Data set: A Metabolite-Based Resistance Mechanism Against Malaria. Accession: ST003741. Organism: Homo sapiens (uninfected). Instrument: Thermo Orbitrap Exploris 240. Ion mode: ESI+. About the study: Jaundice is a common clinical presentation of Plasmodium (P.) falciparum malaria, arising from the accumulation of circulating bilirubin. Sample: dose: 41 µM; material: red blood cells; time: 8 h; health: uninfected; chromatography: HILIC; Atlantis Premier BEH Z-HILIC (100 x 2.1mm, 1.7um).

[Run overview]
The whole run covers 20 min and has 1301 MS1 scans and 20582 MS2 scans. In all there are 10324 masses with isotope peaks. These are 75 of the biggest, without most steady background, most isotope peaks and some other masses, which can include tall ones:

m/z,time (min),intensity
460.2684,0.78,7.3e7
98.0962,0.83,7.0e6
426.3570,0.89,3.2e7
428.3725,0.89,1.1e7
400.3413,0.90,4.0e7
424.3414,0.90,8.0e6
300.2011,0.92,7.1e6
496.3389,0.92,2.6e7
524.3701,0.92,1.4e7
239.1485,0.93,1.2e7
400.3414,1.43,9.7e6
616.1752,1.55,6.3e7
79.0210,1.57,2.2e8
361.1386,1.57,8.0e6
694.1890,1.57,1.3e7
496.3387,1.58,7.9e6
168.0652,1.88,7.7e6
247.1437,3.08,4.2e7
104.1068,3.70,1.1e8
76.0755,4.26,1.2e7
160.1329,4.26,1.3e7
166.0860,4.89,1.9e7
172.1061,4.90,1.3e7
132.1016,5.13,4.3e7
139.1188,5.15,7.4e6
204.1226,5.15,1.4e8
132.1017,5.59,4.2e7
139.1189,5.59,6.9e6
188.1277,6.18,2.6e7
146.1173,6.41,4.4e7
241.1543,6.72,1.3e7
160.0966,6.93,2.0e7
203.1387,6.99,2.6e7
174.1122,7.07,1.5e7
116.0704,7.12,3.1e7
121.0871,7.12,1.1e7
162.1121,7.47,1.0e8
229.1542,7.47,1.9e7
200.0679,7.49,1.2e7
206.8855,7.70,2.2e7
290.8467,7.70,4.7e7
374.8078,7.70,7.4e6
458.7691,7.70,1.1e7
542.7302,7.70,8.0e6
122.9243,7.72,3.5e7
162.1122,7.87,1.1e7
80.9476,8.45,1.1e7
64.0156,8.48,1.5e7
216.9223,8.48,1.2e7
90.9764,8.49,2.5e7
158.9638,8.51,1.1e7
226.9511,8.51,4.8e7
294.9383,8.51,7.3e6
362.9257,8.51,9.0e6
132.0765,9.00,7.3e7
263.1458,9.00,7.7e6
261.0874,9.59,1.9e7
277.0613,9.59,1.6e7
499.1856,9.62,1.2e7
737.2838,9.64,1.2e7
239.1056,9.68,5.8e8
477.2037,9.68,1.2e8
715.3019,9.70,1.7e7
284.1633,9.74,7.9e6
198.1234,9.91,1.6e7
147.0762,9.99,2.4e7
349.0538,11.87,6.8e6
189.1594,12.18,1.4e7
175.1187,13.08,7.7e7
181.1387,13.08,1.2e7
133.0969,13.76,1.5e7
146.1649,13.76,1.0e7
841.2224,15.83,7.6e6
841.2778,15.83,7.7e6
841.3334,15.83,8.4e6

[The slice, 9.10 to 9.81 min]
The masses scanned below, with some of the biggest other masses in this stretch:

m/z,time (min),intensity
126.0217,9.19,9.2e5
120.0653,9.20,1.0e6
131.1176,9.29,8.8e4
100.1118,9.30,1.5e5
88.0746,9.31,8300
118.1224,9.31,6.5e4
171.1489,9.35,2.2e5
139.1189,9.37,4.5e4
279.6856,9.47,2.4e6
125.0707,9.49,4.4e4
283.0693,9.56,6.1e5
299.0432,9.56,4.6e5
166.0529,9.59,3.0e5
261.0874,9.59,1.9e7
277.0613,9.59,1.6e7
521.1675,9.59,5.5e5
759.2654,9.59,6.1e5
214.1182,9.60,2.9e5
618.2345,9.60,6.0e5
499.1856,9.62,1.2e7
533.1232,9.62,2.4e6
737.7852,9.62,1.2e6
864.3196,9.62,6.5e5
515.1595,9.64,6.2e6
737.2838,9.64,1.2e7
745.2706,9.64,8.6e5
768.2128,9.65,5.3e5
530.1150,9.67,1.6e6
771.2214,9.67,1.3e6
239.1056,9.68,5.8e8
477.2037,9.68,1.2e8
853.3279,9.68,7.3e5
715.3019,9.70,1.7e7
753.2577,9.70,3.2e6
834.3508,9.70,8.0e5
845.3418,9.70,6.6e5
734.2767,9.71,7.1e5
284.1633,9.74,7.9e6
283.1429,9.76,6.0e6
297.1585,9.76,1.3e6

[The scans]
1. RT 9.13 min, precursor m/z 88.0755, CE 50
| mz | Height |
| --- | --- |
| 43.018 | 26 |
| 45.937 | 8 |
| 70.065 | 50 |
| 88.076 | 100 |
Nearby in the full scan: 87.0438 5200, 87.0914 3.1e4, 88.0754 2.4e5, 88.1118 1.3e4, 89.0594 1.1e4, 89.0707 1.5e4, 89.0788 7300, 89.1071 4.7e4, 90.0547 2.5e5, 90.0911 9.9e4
Likely formula C4H9NO ([M+H]+, ion C4H10NO+).
Peak assignments: 43.018 C2H3O+ (C2H7N lost) | 70.065 C4H8N+ (H2O lost) | 88.076 precursor
Possible structures for C4H9NO [M+H]+ (probability): 3-aminobut-3-en-2-ol, C=C(N)C(C)O (0.12) | 2-(1-Aziridinyl)ethanol, OCCN1CC1 (0.06) | (1-methylaziridin-2-yl)methanol, CN1CC1CO (0.04) | none of these (0.78)

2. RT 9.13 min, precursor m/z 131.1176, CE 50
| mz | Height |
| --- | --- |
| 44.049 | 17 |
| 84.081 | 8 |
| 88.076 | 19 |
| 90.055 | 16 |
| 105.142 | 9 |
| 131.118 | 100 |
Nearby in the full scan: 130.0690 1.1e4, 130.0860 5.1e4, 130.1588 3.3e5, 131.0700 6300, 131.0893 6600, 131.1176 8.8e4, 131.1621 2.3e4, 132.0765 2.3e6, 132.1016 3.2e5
Likely formula C6H14N2O ([M+H]+, ion C6H15N2O+).
Peak assignments: 44.049 C2H6N+ (C4H9NO lost) | 84.081 C5H10N+ (CH5NO lost) | 88.076 C4H10NO+ (C2H5N lost) | 131.118 precursor
Possible structures for C6H14N2O [M+H]+ (probability): 1-Piperazineethanol, OCCN1CCNCC1 (0.14) | none of these (0.86)

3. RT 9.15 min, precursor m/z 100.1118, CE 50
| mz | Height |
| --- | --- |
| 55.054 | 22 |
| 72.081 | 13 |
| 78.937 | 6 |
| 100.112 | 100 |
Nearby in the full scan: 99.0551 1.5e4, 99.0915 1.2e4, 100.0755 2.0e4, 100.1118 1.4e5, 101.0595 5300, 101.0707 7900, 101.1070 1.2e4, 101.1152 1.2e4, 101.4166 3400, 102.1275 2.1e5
Likely formula C6H13N ([M+H]+, ion C6H14N+).
Peak assignments: 55.054 C4H7+ (C2H7N lost) | 72.081 C4H10N+ (C2H4 lost) | 100.112 precursor
Possible structures for C6H13N [M+H]+ (probability): Hexamethyleneimine, C1CCCNCC1 (0.17) | 2,3-dimethylcyclobutan-1-amine, CC1CC(N)C1C (0.05) | N-ethylpyrrolidine, CCN1CCCC1 (0.04) | none of these (0.74)

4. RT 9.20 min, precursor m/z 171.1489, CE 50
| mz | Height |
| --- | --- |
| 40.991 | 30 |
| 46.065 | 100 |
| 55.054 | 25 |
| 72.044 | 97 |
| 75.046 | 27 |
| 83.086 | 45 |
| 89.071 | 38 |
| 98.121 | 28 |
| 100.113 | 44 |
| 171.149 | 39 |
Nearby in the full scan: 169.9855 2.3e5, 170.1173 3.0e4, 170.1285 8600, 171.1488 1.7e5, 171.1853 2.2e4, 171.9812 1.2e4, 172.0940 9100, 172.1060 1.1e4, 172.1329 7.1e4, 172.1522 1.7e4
[M+H]+ of C9H18N2O, probably 3-Cyclohexyl-1,1-dimethylurea, CN(C)C(=O)NC1CCCCC1. Class: Organic carbonic acids and derivatives.
Peak assignments: 46.065 C2H8N+ | 55.054 C4H7+ | 72.044 C3H6NO+ (C6H13N lost) | 83.086 C6H11+ (C3H8N2O lost) | 89.071 C3H9N2O+ (C6H10 lost) | 100.113 C6H14N+ (C3H5NO lost) | 171.149 precursor
Possible structures for C9H18N2O [M+H]+ (probability): 3-Cyclohexyl-1,1-dimethylurea, CN(C)C(=O)NC1CCCCC1 (0.89) | none of these (0.11)

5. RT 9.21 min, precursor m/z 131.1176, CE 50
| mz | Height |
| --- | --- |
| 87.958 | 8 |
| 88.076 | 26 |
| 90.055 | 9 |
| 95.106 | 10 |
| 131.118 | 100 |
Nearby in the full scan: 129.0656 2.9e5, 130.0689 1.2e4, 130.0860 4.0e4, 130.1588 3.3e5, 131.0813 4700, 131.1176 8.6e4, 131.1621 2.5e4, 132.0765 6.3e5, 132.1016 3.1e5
Likely formula C6H14N2O ([M+H]+, ion C6H15N2O+).

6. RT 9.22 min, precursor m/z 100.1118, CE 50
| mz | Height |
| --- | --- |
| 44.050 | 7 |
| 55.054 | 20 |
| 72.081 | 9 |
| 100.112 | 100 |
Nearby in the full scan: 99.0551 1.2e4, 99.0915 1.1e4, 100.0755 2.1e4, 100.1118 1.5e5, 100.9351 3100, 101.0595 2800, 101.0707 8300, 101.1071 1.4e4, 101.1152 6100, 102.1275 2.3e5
Likely formula C6H13N ([M+H]+, ion C6H14N+).
Peak assignments: 44.050 C2H6N+ (C4H8 lost) | 55.054 C4H7+ (C2H7N lost) | 72.081 C4H10N+ (C2H4 lost) | 100.112 precursor

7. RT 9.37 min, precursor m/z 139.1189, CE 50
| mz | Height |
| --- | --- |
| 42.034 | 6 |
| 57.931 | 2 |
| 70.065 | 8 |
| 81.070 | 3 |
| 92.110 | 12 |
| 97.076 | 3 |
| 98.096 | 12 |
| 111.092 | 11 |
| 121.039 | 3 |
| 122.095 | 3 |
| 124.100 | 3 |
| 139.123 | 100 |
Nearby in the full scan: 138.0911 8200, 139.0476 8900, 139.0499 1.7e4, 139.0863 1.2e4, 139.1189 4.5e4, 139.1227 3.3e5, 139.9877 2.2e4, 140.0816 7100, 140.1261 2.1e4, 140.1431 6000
The ion at 70.065 would be the monomer if this is a proton-bound dimer. Formula: undetermined. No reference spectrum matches. The spectrum may be mixed.

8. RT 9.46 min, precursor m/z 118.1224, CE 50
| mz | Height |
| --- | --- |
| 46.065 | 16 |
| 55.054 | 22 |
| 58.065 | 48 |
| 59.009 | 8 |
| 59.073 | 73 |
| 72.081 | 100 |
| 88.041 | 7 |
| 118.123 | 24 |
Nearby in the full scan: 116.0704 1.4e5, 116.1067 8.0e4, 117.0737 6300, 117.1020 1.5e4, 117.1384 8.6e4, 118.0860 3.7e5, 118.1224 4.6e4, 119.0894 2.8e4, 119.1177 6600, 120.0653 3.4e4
Ion formula C6H16NO+; adduct and structure open. Class: Organonitrogen compounds.
Peak assignments: 46.065 C2H8N+ (C4H8O lost) | 55.054 C4H7+ | 58.065 C3H8N+ (C3H8O lost) | 72.081 C4H10N+ (C2H6O lost) | 118.123 precursor
Possible structures for C6H16NO [M]+ (probability): 2-methylcholine, CC(O)C[N+](C)(C)C (0.10) | none of these (0.90)

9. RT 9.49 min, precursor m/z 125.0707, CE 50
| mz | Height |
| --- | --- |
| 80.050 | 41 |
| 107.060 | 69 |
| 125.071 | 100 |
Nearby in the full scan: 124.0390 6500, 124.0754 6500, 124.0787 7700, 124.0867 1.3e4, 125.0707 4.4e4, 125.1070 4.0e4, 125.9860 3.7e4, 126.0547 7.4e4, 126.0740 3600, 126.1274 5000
Likely formula C6H8N2O ([M+H]+, ion C6H9N2O+).
Peak assignments: 80.050 C5H6N+ (CH3NO lost) | 107.060 C6H7N2+ (H2O lost) | 125.071 precursor
Possible structures for C6H8N2O [M+H]+ (probability): 2,4-diaminophenol, Nc1ccc(O)c(N)c1 (0.15) | 4-aminopyridine-3-methanol, Nc1ccncc1CO (0.03) | none of these (0.82)

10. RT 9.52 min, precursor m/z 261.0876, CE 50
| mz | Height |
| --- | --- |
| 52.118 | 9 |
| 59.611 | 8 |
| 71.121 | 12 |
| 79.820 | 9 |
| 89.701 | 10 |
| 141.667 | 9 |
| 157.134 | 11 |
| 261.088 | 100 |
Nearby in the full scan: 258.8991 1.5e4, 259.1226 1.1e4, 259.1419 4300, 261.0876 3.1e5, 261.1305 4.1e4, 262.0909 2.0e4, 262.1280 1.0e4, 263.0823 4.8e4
Ion formula C8H18N2NaO4S+; adduct and structure open. This scan alone may not settle the call.

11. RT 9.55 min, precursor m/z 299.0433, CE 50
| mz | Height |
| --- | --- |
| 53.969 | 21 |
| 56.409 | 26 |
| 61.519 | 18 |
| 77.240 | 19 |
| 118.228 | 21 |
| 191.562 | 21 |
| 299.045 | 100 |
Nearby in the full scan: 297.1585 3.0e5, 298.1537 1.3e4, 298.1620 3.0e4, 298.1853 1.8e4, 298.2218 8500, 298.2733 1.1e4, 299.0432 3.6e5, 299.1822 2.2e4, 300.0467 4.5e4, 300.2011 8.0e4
Tentative composition C8H17KN2NaO4S+. This ion alone may not settle the call. Much of the strong signal is not assigned to this ion.

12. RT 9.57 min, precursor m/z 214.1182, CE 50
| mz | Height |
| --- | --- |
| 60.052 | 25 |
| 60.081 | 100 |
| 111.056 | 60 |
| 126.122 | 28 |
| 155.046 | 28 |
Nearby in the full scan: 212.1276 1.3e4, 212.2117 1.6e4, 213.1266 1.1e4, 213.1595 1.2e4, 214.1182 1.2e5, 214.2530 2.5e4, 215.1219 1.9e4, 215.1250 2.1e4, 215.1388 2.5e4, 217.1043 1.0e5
Ion formula C9H16N3O3+; adduct and structure open.
Peak assignments: 60.081 C3H10N+ | 111.056 C5H7N2O+

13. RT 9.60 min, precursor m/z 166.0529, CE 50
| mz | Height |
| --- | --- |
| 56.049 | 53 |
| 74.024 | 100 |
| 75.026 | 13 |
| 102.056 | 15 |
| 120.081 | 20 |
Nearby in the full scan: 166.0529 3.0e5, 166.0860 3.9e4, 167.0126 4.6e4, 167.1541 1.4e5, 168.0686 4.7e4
[M+H]+ of Methionine sulfoxide (C5H11NO3S); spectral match. CS(=O)CCC(N)C(=O)O. Class: Organic acids and derivatives > Carboxylic acids and derivatives.
Peak assignments: 56.049 C3H6N+ | 74.024 C2H4NO2+ (C3H8OS lost) | 102.056 C4H8NO2+ (CH4OS lost)

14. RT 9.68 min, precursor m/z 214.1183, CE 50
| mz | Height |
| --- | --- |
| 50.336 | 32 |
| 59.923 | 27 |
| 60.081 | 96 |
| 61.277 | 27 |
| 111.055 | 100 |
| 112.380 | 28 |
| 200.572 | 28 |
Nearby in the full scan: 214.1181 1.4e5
Likely formula C9H15N3O3 ([M+H]+, ion C9H16N3O3+).
Peak assignments: 60.081 C3H10N+ | 111.055 C5H7N2O+

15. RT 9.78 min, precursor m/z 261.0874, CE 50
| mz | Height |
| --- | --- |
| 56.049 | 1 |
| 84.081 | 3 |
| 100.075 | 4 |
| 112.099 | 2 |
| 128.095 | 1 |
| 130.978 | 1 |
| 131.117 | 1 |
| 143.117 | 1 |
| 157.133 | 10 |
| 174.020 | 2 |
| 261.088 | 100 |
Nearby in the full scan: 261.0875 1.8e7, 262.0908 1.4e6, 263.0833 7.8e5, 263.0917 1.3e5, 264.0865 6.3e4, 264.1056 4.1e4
Best structure, with high confidence: 4-(2-Hydroxyethyl)-1-piperazineethanesulfonic acid, O=S(=O)(O)CCN1CCN(CCO)CC1 (C8H18N2O4S, [M+Na]+). Class: Diazinanes.
Peak assignments: 56.049 C3H6N+ | 84.081 C5H10N+ | 100.075 C5H10NO+ | 130.978 C2H4NaO3S+ | 131.117 C6H15N2O+ | 143.117 C7H15N2O+ | 157.133 C8H17N2O+ | 174.020 C4H9NNaO3S+ (C4H9NO lost) | 261.088 precursor
Possible structures for C8H18N2O4S [M+Na]+ (probability): 4-(2-Hydroxyethyl)-1-piperazineethanesulfonic acid, O=S(=O)(O)CCN1CCN(CCO)CC1 (0.98) | none of these (0.02)

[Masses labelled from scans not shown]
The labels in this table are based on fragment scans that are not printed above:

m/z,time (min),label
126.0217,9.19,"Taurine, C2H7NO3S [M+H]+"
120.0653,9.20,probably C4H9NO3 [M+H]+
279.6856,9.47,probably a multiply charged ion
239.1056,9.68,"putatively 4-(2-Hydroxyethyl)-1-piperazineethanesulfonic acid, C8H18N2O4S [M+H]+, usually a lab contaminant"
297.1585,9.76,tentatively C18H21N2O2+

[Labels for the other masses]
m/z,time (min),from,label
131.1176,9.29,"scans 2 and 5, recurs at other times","probably C6H14N2O [M+H]+ (perhaps background, or a peak's tail)"
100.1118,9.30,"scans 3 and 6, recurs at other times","probably C6H13N [M+H]+ (perhaps background, or a peak's tail)"
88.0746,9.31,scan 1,probably C4H9NO [M+H]+
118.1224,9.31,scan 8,C6H16NO+
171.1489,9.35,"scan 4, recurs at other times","likely 3-Cyclohexyl-1,1-dimethylurea, C9H18N2O [M+H]+ (perhaps background, or a peak's tail)"
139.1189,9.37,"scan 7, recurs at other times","unknown (perhaps background, or a peak's tail)"
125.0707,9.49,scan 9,probably C6H8N2O [M+H]+
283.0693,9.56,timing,"probably [M+2Na-H]+ of the molecule that gives 261.0874 (C8H18N2O4S), usually a lab contaminant"
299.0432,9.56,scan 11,tentatively C8H17KN2NaO4S+ (the spectrum may be mixed)
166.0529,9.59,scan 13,"putatively Methionine sulfoxide, C5H11NO3S [M+H]+"
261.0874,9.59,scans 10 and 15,"4-(2-Hydroxyethyl)-1-piperazineethanesulfonic acid, C8H18N2O4S [M+Na]+, usually a lab contaminant"
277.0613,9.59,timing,"probably [M+K]+ of the molecule that gives 261.0874 (C8H18N2O4S), usually a lab contaminant"
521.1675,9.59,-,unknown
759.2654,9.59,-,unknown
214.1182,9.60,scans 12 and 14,probably C9H15N3O3 [M+H]+
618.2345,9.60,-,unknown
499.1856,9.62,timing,"probably [2M+Na]+ of the molecule that gives 261.0874 (C8H18N2O4S), usually a lab contaminant"
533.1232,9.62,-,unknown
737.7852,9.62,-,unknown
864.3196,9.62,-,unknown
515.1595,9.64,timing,"probably [2M+K]+ of the molecule that gives 261.0874 (C8H18N2O4S), usually a lab contaminant"
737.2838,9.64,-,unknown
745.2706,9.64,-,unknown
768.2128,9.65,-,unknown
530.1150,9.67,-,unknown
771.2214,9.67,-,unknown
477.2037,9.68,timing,"probably [2M+H]+ of the molecule that gives 239.1056 (C8H18N2O4S), usually a lab contaminant"
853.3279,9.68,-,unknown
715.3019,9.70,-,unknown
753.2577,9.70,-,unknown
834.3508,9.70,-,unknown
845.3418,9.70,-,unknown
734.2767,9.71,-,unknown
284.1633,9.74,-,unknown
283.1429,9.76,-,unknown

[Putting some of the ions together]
- At 9.59 min, 5 masses probably come from one molecule, 4-(2-Hydroxyethyl)-1-piperazineethanesulfonic acid (C8H18N2O4S), usually a lab contaminant: 261.0874 [M+Na]+, 277.0613 [M+K]+, 283.0693 [M+2Na-H]+, 499.1856 [2M+Na]+ and 515.1595 [2M+K]+.
- At 9.68 min, 2 masses probably come from one molecule, putatively 4-(2-Hydroxyethyl)-1-piperazineethanesulfonic acid (C8H18N2O4S), usually a lab contaminant: 239.1056 [M+H]+ and 477.2037 [2M+H]+.